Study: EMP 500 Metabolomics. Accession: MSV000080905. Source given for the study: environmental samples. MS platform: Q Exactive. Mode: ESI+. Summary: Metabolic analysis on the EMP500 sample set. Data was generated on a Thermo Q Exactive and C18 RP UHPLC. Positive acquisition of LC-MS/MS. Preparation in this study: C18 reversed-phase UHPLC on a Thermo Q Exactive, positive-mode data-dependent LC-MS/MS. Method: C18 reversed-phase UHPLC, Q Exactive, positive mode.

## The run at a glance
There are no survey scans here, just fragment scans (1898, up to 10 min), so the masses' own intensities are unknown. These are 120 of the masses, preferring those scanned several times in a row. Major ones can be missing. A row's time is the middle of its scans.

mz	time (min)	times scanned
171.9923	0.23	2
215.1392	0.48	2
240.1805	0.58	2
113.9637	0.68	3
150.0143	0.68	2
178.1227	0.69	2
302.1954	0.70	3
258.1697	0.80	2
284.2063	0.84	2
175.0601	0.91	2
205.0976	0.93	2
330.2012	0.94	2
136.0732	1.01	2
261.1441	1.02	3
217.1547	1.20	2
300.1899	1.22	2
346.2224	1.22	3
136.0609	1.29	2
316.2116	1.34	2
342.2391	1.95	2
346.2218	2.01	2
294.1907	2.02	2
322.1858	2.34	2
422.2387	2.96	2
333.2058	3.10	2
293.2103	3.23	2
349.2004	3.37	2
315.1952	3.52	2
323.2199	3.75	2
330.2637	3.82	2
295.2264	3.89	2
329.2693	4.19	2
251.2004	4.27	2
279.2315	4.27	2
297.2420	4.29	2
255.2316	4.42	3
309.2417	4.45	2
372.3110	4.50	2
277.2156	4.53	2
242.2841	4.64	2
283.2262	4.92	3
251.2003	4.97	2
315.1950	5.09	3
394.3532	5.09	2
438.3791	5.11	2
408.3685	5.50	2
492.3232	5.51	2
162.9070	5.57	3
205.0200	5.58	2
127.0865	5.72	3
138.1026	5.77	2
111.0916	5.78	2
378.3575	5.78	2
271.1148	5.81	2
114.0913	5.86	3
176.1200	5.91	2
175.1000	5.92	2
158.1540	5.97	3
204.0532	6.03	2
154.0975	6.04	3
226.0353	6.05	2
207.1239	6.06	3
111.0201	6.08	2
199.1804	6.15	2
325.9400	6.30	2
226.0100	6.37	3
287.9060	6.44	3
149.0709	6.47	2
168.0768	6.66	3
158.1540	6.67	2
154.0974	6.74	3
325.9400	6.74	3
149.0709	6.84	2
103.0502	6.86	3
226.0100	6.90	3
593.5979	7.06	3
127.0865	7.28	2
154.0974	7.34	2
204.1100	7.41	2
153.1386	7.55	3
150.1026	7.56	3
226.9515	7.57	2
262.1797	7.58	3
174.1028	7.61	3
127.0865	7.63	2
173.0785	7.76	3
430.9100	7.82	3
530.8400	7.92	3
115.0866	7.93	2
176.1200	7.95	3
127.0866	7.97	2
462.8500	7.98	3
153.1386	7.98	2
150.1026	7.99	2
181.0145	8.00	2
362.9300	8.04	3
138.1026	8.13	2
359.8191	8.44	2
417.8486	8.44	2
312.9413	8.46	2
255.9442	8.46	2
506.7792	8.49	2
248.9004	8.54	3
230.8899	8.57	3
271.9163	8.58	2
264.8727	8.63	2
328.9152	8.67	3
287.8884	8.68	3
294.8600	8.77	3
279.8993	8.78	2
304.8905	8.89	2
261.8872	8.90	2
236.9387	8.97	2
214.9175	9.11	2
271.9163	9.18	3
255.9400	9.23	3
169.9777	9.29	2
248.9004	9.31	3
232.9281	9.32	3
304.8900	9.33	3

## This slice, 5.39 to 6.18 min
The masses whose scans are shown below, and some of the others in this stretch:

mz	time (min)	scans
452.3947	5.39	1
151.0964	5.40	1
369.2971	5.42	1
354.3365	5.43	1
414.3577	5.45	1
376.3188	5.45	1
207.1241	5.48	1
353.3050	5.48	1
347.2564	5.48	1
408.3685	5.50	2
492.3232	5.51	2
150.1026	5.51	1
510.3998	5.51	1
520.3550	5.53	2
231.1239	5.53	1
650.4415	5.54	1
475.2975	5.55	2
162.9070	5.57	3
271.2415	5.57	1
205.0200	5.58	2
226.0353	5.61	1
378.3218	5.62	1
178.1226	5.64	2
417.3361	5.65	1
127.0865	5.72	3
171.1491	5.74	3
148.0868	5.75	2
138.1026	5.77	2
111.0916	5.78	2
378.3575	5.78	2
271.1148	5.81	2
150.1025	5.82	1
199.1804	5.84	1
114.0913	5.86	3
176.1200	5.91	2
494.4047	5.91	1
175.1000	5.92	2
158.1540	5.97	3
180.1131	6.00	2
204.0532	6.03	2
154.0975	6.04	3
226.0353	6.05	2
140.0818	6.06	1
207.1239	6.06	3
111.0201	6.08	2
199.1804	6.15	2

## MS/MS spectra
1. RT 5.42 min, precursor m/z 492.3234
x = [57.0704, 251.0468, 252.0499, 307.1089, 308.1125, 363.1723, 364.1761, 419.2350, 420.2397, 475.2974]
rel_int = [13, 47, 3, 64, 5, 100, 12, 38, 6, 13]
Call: Tentatively bis(2,4-ditert-butylphenyl) hydrogen phosphate, CC(C)(C)c1ccc(OP(=O)(O)Oc2ccc(C(C)(C)C)cc2C(C)(C)C)c(C(C)(C)C)c1 (C28H43O4P, [M+NH4]+). Confidence 0.64. Class: Organic phosphoric acids and derivatives.
Chance of each structure for C28H43O4P [M+NH4]+: bis(2,4-ditert-butylphenyl) hydrogen phosphate, CC(C)(C)c1ccc(OP(=O)(O)Oc2ccc(C(C)(C)C)cc2C(C)(C)C)c(C(C)(C)C)c1 (0.64) | bis(2,6-ditert-butylphenyl) hydrogen phosphate, CC(C)(C)c1cccc(C(C)(C)C)c1OP(=O)(O)Oc1c(C(C)(C)C)cccc1C(C)(C)C (0.04) | bis(3,5-ditert-butylphenyl) hydrogen phosphate, CC(C)(C)c1cc(OP(=O)(O)Oc2cc(C(C)(C)C)cc(C(C)(C)C)c2)cc(C(C)(C)C)c1 (0.03) | other (0.29)
Fragment ions: 57.0704: C4H9+ | 251.0468: C12H12O4P+ | 307.1089: C16H20O4P+ (loss of C12H27N) | 363.1723: C20H28O4P+ (loss of C8H19N) | 419.2350: C24H36O4P+ (loss of C4H11N) | 475.2974: C28H44O4P+ (loss of NH3)

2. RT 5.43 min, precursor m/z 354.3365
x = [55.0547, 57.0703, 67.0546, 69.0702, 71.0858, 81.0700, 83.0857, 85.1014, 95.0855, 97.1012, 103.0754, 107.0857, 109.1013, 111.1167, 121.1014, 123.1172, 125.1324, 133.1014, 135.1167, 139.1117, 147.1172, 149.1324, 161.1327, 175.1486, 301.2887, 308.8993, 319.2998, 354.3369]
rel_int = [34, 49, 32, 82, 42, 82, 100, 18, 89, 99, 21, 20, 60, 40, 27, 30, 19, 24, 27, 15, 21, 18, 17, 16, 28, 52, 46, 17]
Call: Level 3: related to FA 22:1 amide, with +O (+15.9949 Da). So [M+H]+ of C22H43NO2. The scaffold is a hypothesis.
Fragment ions: 55.0547: C4H7+ | 57.0703: C4H9+ | 67.0546: C5H7+ | 69.0702: C5H9+ | 71.0858: C5H11+ | 81.0700: C6H9+ | 83.0857: C6H11+ | 85.1014: C6H13+ | 95.0855: C7H11+ | 97.1012: C7H13+ | 107.0857: C8H11+ | 109.1013: C8H13+ | 111.1167: C8H15+ | 121.1014: C9H13+ | 123.1172: C9H15+ | 125.1324: C9H17+ | 135.1167: C10H15+ | 139.1117: C9H15O+ | 149.1324: C11H17+ | 319.2998: C22H39O+ (loss of H2O + NH3) | 354.3369: C22H44NO2+ (precursor)

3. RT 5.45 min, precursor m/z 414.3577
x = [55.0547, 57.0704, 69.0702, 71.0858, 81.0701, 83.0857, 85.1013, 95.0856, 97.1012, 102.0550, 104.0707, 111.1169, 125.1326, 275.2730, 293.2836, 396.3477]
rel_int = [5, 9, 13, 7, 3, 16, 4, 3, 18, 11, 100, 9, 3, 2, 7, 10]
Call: Composition C24H48NO4+; not identified further. Confidence 1.00. Class: Carboxylic acids and derivatives.
Fragment ions: 55.0547: C4H7+ | 57.0704: C4H9+ | 69.0702: C5H9+ | 71.0858: C5H11+ | 83.0857: C6H11+ | 97.1012: C7H13+ | 102.0550: C4H8NO2+ | 104.0707: C4H10NO2+ | 111.1169: C8H15+ | 293.2836: C20H37O+ (loss of C4H11NO3) | 396.3477: C24H46NO3+ (loss of H2O)

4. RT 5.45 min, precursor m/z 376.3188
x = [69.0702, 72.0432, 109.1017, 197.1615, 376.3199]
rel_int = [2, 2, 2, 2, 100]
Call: Comes out with scan 2, and the two masses fit one molecule, C22H43NO2, as [M+H]+ there and [M+Na]+ here. So this ion is probably C22H43NNaO2+.
Fragment ions: 69.0702: C5H9+ | 109.1017: C8H13+ | 376.3199: C22H43NNaO2+ (precursor)

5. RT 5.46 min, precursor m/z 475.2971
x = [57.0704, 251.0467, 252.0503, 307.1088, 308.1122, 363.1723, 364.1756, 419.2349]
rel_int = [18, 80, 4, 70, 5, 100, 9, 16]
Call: Appears at about the same time as scan 1, and the two masses fit one molecule, C28H43O4P, as [M+NH4]+ there and [M+H]+ here. So this ion is probably C28H44O4P+.
Fragment ions: 57.0704: C4H9+ | 251.0467: C12H12O4P+ | 307.1088: C16H20O4P+ (loss of C12H24) | 363.1723: C20H28O4P+ (loss of C8H16) | 419.2349: C24H36O4P+ (loss of C4H8)

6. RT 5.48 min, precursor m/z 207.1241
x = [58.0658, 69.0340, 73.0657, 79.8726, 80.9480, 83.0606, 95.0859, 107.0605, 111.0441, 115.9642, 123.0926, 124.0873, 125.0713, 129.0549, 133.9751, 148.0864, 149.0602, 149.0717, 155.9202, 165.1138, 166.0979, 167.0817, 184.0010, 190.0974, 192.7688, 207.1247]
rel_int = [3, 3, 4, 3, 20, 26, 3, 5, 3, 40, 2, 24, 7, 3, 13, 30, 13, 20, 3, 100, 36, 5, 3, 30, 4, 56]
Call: Composition C10H15N4O+; not identified further. Confidence 0.95.
Fragment ions: 83.0606: C4H7N2+ (loss of C6H8N2O) | 107.0605: C6H7N2+ (loss of C4H8N2O) | 124.0873: C6H10N3+ (loss of C4H5NO) | 125.0713: C6H9N2O+ (loss of C4H6N2) | 148.0864: C8H10N3+ (loss of C2H5NO) | 149.0717: C8H9N2O+ (loss of C2H6N2) | 165.1138: C8H13N4+ (loss of C2H2O) | 166.0979: C8H12N3O+ (loss of C2H3N) | 190.0974: C10H12N3O+ (loss of NH3) | 207.1247: C10H15N4O+ (precursor)

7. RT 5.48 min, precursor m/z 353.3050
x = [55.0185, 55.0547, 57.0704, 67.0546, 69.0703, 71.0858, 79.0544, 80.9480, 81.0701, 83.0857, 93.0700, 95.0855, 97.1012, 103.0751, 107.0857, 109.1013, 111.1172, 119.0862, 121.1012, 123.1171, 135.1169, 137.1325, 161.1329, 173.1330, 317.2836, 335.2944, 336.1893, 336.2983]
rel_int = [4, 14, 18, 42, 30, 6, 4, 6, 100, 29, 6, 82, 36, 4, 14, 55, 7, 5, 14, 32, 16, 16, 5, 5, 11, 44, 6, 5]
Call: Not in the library, but it fragments like FA 22:1 offset by +13.9793 = +O -H2. Formula C22H40O3, [M+H]+. Reads as CH2 oxidized to a carbonyl. The scaffold is a hypothesis.
Fragment ions: 55.0547: C4H7+ | 57.0704: C4H9+ | 67.0546: C5H7+ | 69.0703: C5H9+ | 71.0858: C5H11+ | 79.0544: C6H7+ | 81.0701: C6H9+ | 83.0857: C6H11+ | 93.0700: C7H9+ | 95.0855: C7H11+ | 97.1012: C7H13+ | 107.0857: C8H11+ | 109.1013: C8H13+ | 111.1172: C8H15+ | 121.1012: C9H13+ | 123.1171: C9H15+ | 135.1169: C10H15+ | 137.1325: C10H17+ | 317.2836: C22H37O+ (loss of 2 H2O) | 335.2944: C22H39O2+ (loss of H2O)

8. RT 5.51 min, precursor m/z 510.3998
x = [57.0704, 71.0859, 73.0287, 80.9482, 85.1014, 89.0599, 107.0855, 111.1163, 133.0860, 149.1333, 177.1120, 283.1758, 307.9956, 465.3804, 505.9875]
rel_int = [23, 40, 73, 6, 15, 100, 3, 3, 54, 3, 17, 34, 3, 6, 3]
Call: Ion C26H56NO8+, likely [M+NH4]+ of C26H52O8; structure open. Confidence 0.98. Class: Carboxylic acids and derivatives.
Chance of each structure for C26H52O8 [M+NH4]+: CCCCCCCCCCCCCOCCOCCOCCOCCOCCOCCOC=O (in silico) (0.05) | CCCCCCCCCCCCCC(=O)OCCOCCOCCOCCOCCOCCO (0.05) | other (0.90)
Fragment ions: 57.0704: C4H9+ | 71.0859: C5H11+ | 73.0287: C3H5O2+ | 85.1014: C6H13+ | 89.0599: C4H9O2+ | 133.0860: C6H13O3+ | 177.1120: C8H17O4+ | 283.1758: C12H27O7+ | 465.3804: C25H53O7+ (loss of CH3NO)

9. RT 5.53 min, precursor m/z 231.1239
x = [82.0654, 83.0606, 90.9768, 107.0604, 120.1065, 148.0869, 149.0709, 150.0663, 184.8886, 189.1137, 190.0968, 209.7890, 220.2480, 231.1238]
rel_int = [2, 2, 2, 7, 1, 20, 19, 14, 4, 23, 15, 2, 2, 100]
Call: Composition C12H15N4O+; not identified further. Confidence 1.00.
Fragment ions: 82.0654: C5H8N+ (loss of C7H7N3O) | 83.0606: C4H7N2+ (loss of C8H8N2O) | 107.0604: C6H7N2+ (loss of C6H8N2O) | 148.0869: C8H10N3+ (loss of C4H5NO) | 149.0709: C8H9N2O+ (loss of C4H6N2) | 150.0663: C7H8N3O+ (loss of C5H7N) | 189.1137: C10H13N4+ (loss of C2H2O) | 190.0968: C10H12N3O+ (loss of C2H3N) | 231.1238: C12H15N4O+ (precursor)

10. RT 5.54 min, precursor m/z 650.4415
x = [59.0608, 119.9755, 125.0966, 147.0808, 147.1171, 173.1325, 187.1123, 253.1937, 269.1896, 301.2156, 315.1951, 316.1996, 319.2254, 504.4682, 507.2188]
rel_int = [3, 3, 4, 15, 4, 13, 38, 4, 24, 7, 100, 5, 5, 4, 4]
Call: Ion C40H60NO6+, likely [M+NH4]+ of C40H56O6; structure open. Confidence 0.91.
Fragment ions: 147.0808: C10H11O+ | 147.1171: C11H15+ | 173.1325: C13H17+ | 187.1123: C13H15O+ | 269.1896: C19H25O+ | 301.2156: C20H29O2+ | 315.1951: C20H27O3+ | 319.2254: C20H31O3+

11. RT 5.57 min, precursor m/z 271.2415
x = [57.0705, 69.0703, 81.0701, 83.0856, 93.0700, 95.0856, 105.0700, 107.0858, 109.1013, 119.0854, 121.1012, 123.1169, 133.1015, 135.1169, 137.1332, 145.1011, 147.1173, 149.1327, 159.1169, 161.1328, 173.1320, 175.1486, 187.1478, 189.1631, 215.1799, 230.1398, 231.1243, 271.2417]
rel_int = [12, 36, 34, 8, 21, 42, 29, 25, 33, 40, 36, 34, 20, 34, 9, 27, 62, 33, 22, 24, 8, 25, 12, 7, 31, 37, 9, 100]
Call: Composition C20H31+; not identified further. Confidence 1.00.
Fragment ions: 57.0705: C4H9+ | 69.0703: C5H9+ | 81.0701: C6H9+ (loss of C14H22) | 83.0856: C6H11+ (loss of C14H20) | 93.0700: C7H9+ (loss of C13H22) | 95.0856: C7H11+ (loss of C13H20) | 105.0700: C8H9+ (loss of C12H22) | 107.0858: C8H11+ (loss of C12H20) | 109.1013: C8H13+ (loss of C12H18) | 119.0854: C9H11+ (loss of C11H20) | 121.1012: C9H13+ (loss of C11H18) | 123.1169: C9H15+ (loss of C11H16) | 133.1015: C10H13+ (loss of C10H18) | 135.1169: C10H15+ (loss of C10H16) | 137.1332: C10H17+ (loss of C10H14) | 145.1011: C11H13+ (loss of C9H18) | 147.1173: C11H15+ (loss of C9H16) | 149.1327: C11H17+ (loss of C9H14) | 159.1169: C12H15+ (loss of C8H16) | 161.1328: C12H17+ (loss of C8H14) | 173.1320: C13H17+ (loss of C7H14) | 175.1486: C13H19+ (loss of C7H12) | 187.1478: C14H19+ (loss of C6H12) | 189.1631: C14H21+ (loss of C6H10) | 215.1799: C16H23+ (loss of C4H8) | 271.2417: C20H31+ (precursor)

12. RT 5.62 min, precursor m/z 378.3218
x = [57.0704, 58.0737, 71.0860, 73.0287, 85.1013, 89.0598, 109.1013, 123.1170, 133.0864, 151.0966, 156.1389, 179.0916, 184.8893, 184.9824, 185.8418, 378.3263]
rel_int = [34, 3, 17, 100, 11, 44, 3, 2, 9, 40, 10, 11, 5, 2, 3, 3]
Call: Ion C20H44NO5+, likely [M+NH4]+ of C20H40O5; structure open. Confidence 0.96.
Chance of each structure for C20H40O5 [M+NH4]+: CCCCCCCCCCCCCOCCOCCOCCOC=O (in silico) (0.17) | other (0.83)
Fragment ions: 57.0704: C4H9+ | 71.0860: C5H11+ | 73.0287: C3H5O2+ | 85.1013: C6H13+ | 151.0966: C6H15O4+ | 156.1389: C9H18NO+ | 179.0916: C7H15O5+ (loss of C13H29N)

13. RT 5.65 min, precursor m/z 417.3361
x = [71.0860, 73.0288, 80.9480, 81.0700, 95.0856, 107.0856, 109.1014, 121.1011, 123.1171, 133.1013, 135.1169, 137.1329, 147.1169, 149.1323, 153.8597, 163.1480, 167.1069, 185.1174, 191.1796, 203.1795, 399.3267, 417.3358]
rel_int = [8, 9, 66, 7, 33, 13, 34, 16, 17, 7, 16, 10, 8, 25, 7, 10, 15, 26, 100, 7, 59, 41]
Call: Composition C27H45O3+; not identified further. Confidence 0.98. Class: Prenol lipids.
Fragment ions: 71.0860: C5H11+ | 73.0288: C3H5O2+ | 81.0700: C6H9+ | 95.0856: C7H11+ | 107.0856: C8H11+ | 109.1014: C8H13+ | 121.1011: C9H13+ | 123.1171: C9H15+ | 133.1013: C10H13+ | 135.1169: C10H15+ | 137.1329: C10H17+ | 147.1169: C11H15+ | 149.1323: C11H17+ | 163.1480: C12H19+ | 167.1069: C10H15O2+ | 185.1174: C10H17O3+ | 191.1796: C14H23+ | 203.1795: C15H23+ | 399.3267: C27H43O2+ (loss of H2O) | 417.3358: C27H45O3+ (precursor)

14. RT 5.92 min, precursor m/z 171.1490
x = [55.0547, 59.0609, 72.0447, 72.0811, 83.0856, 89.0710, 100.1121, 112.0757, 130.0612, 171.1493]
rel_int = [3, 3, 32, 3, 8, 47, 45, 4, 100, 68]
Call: Ion C9H19N2O+, likely [M+H]+ of C9H18N2O; structure open. Confidence 0.92.
Fragment ions: 72.0447: C3H6NO+ (loss of C6H13N) | 83.0856: C6H11+ (loss of C3H8N2O) | 89.0710: C3H9N2O+ (loss of C6H10) | 100.1121: C6H14N+ (loss of C3H5NO) | 112.0757: C6H10NO+ (loss of C3H9N) | 171.1493: C9H19N2O+ (precursor)

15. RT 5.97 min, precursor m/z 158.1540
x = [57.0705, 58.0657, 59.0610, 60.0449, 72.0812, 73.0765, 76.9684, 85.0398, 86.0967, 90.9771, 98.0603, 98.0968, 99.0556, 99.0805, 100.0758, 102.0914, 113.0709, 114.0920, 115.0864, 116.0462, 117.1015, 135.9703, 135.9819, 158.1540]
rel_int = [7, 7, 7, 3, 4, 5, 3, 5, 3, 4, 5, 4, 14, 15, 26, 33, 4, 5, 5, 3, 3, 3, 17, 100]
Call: Ion C9H20NO+, likely [M+H]+ of C9H19NO; structure open. Confidence 0.71.
Chance of each structure: 4-(tert-butylamino)pentan-2-one, CC(=O)CC(C)NC(C)(C)C as [M+H]+ (0.05) | trimethyl-(4-methyl-2-oxopentyl)azanium, CC(C)CC(=O)C[N+](C)(C)C as [M]+ (0.05) | other (0.90)
Fragment ions: 57.0705: C4H9+ (loss of C5H11NO) | 58.0657: C3H8N+ (loss of C6H12O) | 60.0449: C2H6NO+ (loss of C7H14) | 72.0812: C4H10N+ (loss of C5H10O) | 86.0967: C5H12N+ (loss of C4H8O) | 98.0968: C6H12N+ (loss of C3H8O) | 99.0805: C6H11O+ (loss of C3H9N) | 100.0758: C5H10NO+ (loss of C4H10) | 102.0914: C5H12NO+ (loss of C4H8) | 114.0920: C6H12NO+ (loss of C3H8) | 158.1540: C9H20NO+ (precursor)

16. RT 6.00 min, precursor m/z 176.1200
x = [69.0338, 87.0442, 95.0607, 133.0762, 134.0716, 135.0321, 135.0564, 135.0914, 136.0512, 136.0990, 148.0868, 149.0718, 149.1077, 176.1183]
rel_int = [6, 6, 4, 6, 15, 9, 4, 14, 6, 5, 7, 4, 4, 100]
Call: Tentative composition C10H14N3+. Confidence 0.90.
Fragment ions: 95.0607: C5H7N2+ (loss of C5H7N) | 133.0762: C8H9N2+ (loss of C2H5N) | 134.0716: C7H8N3+ (loss of C3H6) | 135.0914: C8H11N2+ (loss of C2H3N) | 136.0990: C8H12N2+• | 148.0868: C8H10N3+ (loss of C2H4) | 149.1077: C9H13N2+ (loss of HCN) | 176.1183: C10H14N3+ (precursor)

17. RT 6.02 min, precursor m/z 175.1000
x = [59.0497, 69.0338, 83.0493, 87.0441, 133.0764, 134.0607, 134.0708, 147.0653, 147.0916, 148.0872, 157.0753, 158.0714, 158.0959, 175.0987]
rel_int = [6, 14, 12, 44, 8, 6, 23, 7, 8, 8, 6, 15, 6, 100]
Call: Fragments with one fitting formula: 158.0959 C11H12N+, 133.0764 C8H9N2+. No confident formula. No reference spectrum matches.

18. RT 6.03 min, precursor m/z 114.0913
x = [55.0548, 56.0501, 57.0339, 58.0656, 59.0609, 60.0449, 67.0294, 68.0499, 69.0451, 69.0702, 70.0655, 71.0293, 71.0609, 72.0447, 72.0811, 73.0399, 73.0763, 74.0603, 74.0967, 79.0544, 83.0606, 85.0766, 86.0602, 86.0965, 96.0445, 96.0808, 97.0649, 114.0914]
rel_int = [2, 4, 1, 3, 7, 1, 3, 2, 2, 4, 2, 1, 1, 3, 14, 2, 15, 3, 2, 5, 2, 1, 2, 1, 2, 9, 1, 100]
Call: Ion C6H12NO+, likely [M+H]+ of C6H11NO; structure open. Confidence 0.77.
Chance of each structure for C6H11NO [M+H]+: Caprolactam, OC1=NCCCCC1 (0.22) | 3-iminohexan-2-one, CCCC(=N)C(C)=O (0.07) | 4-iminohexan-2-one, CCC(=N)CC(C)=O (0.04) | other (0.67)
Fragment ions: 55.0548: C4H7+ (loss of C2H5NO) | 56.0501: C3H6N+ (loss of C3H6O) | 57.0339: C3H5O+ (loss of C3H7N) | 58.0656: C3H8N+ (loss of C3H4O) | 60.0449: C2H6NO+ (loss of C4H6) | 68.0499: C4H6N+ (loss of C2H6O) | 69.0702: C5H9+ (loss of CH3NO) | 70.0655: C4H8N+ (loss of C2H4O) | 72.0447: C3H6NO+ (loss of C3H6) | 72.0811: C4H10N+ (loss of C2H2O) | 74.0603: C3H8NO+ (loss of C3H4) | 79.0544: C6H7+ (loss of H2O + NH3) | 86.0602: C4H8NO+ (loss of C2H4) | 86.0965: C5H12N+ (loss of CO) | 96.0808: C6H10N+ (loss of H2O) | 97.0649: C6H9O+ (loss of NH3) | 114.0914: C6H12NO+ (precursor)

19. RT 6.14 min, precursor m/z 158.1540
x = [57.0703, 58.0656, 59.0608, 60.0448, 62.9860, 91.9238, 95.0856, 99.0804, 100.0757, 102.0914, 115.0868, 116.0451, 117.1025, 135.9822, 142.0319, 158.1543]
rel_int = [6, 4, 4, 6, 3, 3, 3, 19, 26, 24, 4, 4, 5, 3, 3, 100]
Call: Ion C9H20NO+, likely [M+H]+ of C9H19NO; structure open. Confidence 0.90.
Chance of each structure for C9H19NO [M+H]+: N,N-dibutylformamide, CCCCN(C=O)CCCC (0.08) | N-heptylacetamide, CCCCCCCNC(C)=O (0.05) | 3-methyl-N-propylpentanamide, CCCNC(=O)CC(C)CC (0.05) | other (0.82)
Fragment ions: 57.0703: C4H9+ (loss of C5H11NO) | 58.0656: C3H8N+ (loss of C6H12O) | 60.0448: C2H6NO+ (loss of C7H14) | 95.0856: C7H11+ | 99.0804: C6H11O+ (loss of C3H9N) | 100.0757: C5H10NO+ (loss of C4H10) | 102.0914: C5H12NO+ (loss of C4H8) | 158.1543: C9H20NO+ (precursor)

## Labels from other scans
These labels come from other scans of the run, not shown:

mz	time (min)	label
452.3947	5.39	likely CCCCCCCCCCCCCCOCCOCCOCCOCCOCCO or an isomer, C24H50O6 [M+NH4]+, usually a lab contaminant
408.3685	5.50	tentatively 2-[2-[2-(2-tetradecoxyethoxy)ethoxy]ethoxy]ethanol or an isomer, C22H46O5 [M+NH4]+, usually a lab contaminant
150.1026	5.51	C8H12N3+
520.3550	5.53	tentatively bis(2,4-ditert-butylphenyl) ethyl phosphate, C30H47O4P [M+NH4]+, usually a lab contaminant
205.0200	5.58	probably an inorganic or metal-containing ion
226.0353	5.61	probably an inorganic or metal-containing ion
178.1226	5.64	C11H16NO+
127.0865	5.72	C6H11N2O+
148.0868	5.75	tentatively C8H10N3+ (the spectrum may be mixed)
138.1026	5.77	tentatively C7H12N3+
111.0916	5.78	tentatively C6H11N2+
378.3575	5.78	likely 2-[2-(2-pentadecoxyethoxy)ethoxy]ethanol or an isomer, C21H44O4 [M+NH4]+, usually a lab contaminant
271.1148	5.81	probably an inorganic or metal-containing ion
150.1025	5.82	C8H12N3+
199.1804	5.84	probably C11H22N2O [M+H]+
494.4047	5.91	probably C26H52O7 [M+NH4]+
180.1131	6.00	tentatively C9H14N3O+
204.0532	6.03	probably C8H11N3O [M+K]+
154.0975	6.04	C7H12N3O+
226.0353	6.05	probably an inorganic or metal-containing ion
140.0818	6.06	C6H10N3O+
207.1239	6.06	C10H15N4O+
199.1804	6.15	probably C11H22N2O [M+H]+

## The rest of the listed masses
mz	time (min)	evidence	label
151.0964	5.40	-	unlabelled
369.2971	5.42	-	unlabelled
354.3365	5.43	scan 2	probably C22H43NO2 [M+H]+
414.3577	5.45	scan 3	C24H48NO4+
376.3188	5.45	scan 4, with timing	probably [M+Na]+ of the molecule that gives 354.3365 (C22H43NO2)
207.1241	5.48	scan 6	C10H15N4O+
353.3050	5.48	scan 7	probably C22H40O3 [M+H]+
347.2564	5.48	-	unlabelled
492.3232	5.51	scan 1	tentatively bis(2,4-ditert-butylphenyl) hydrogen phosphate, C28H43O4P [M+NH4]+, usually a lab contaminant
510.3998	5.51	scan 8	probably C26H52O8 [M+NH4]+
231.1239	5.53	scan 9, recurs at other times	C12H15N4O+ (perhaps background, or a peak's tail)
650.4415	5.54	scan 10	probably C40H56O6 [M+NH4]+
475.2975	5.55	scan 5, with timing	probably [M+H]+ of the molecule that gives 492.3232 (C28H43O4P), usually a lab contaminant
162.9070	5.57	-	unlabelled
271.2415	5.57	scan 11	C20H31+
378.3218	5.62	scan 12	probably C20H40O5 [M+NH4]+
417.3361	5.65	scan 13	C27H45O3+
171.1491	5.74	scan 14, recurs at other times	probably C9H18N2O [M+H]+ (perhaps background, or a peak's tail)
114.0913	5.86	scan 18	probably C6H11NO [M+H]+
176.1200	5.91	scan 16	tentatively C10H14N3+
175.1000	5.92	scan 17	unlabelled
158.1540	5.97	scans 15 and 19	probably C9H19NO [M+H]+
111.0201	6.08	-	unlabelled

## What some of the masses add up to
- At 5.43 min, 2 masses probably come from one molecule, C22H43NO2: 354.3365 [M+H]+ and 376.3188 [M+Na]+.
- At 5.51 min, 2 masses probably come from one molecule, tentatively bis(2,4-ditert-butylphenyl) hydrogen phosphate (C28H43O4P), usually a lab contaminant: 492.3232 [M+NH4]+ and 475.2975 [M+H]+.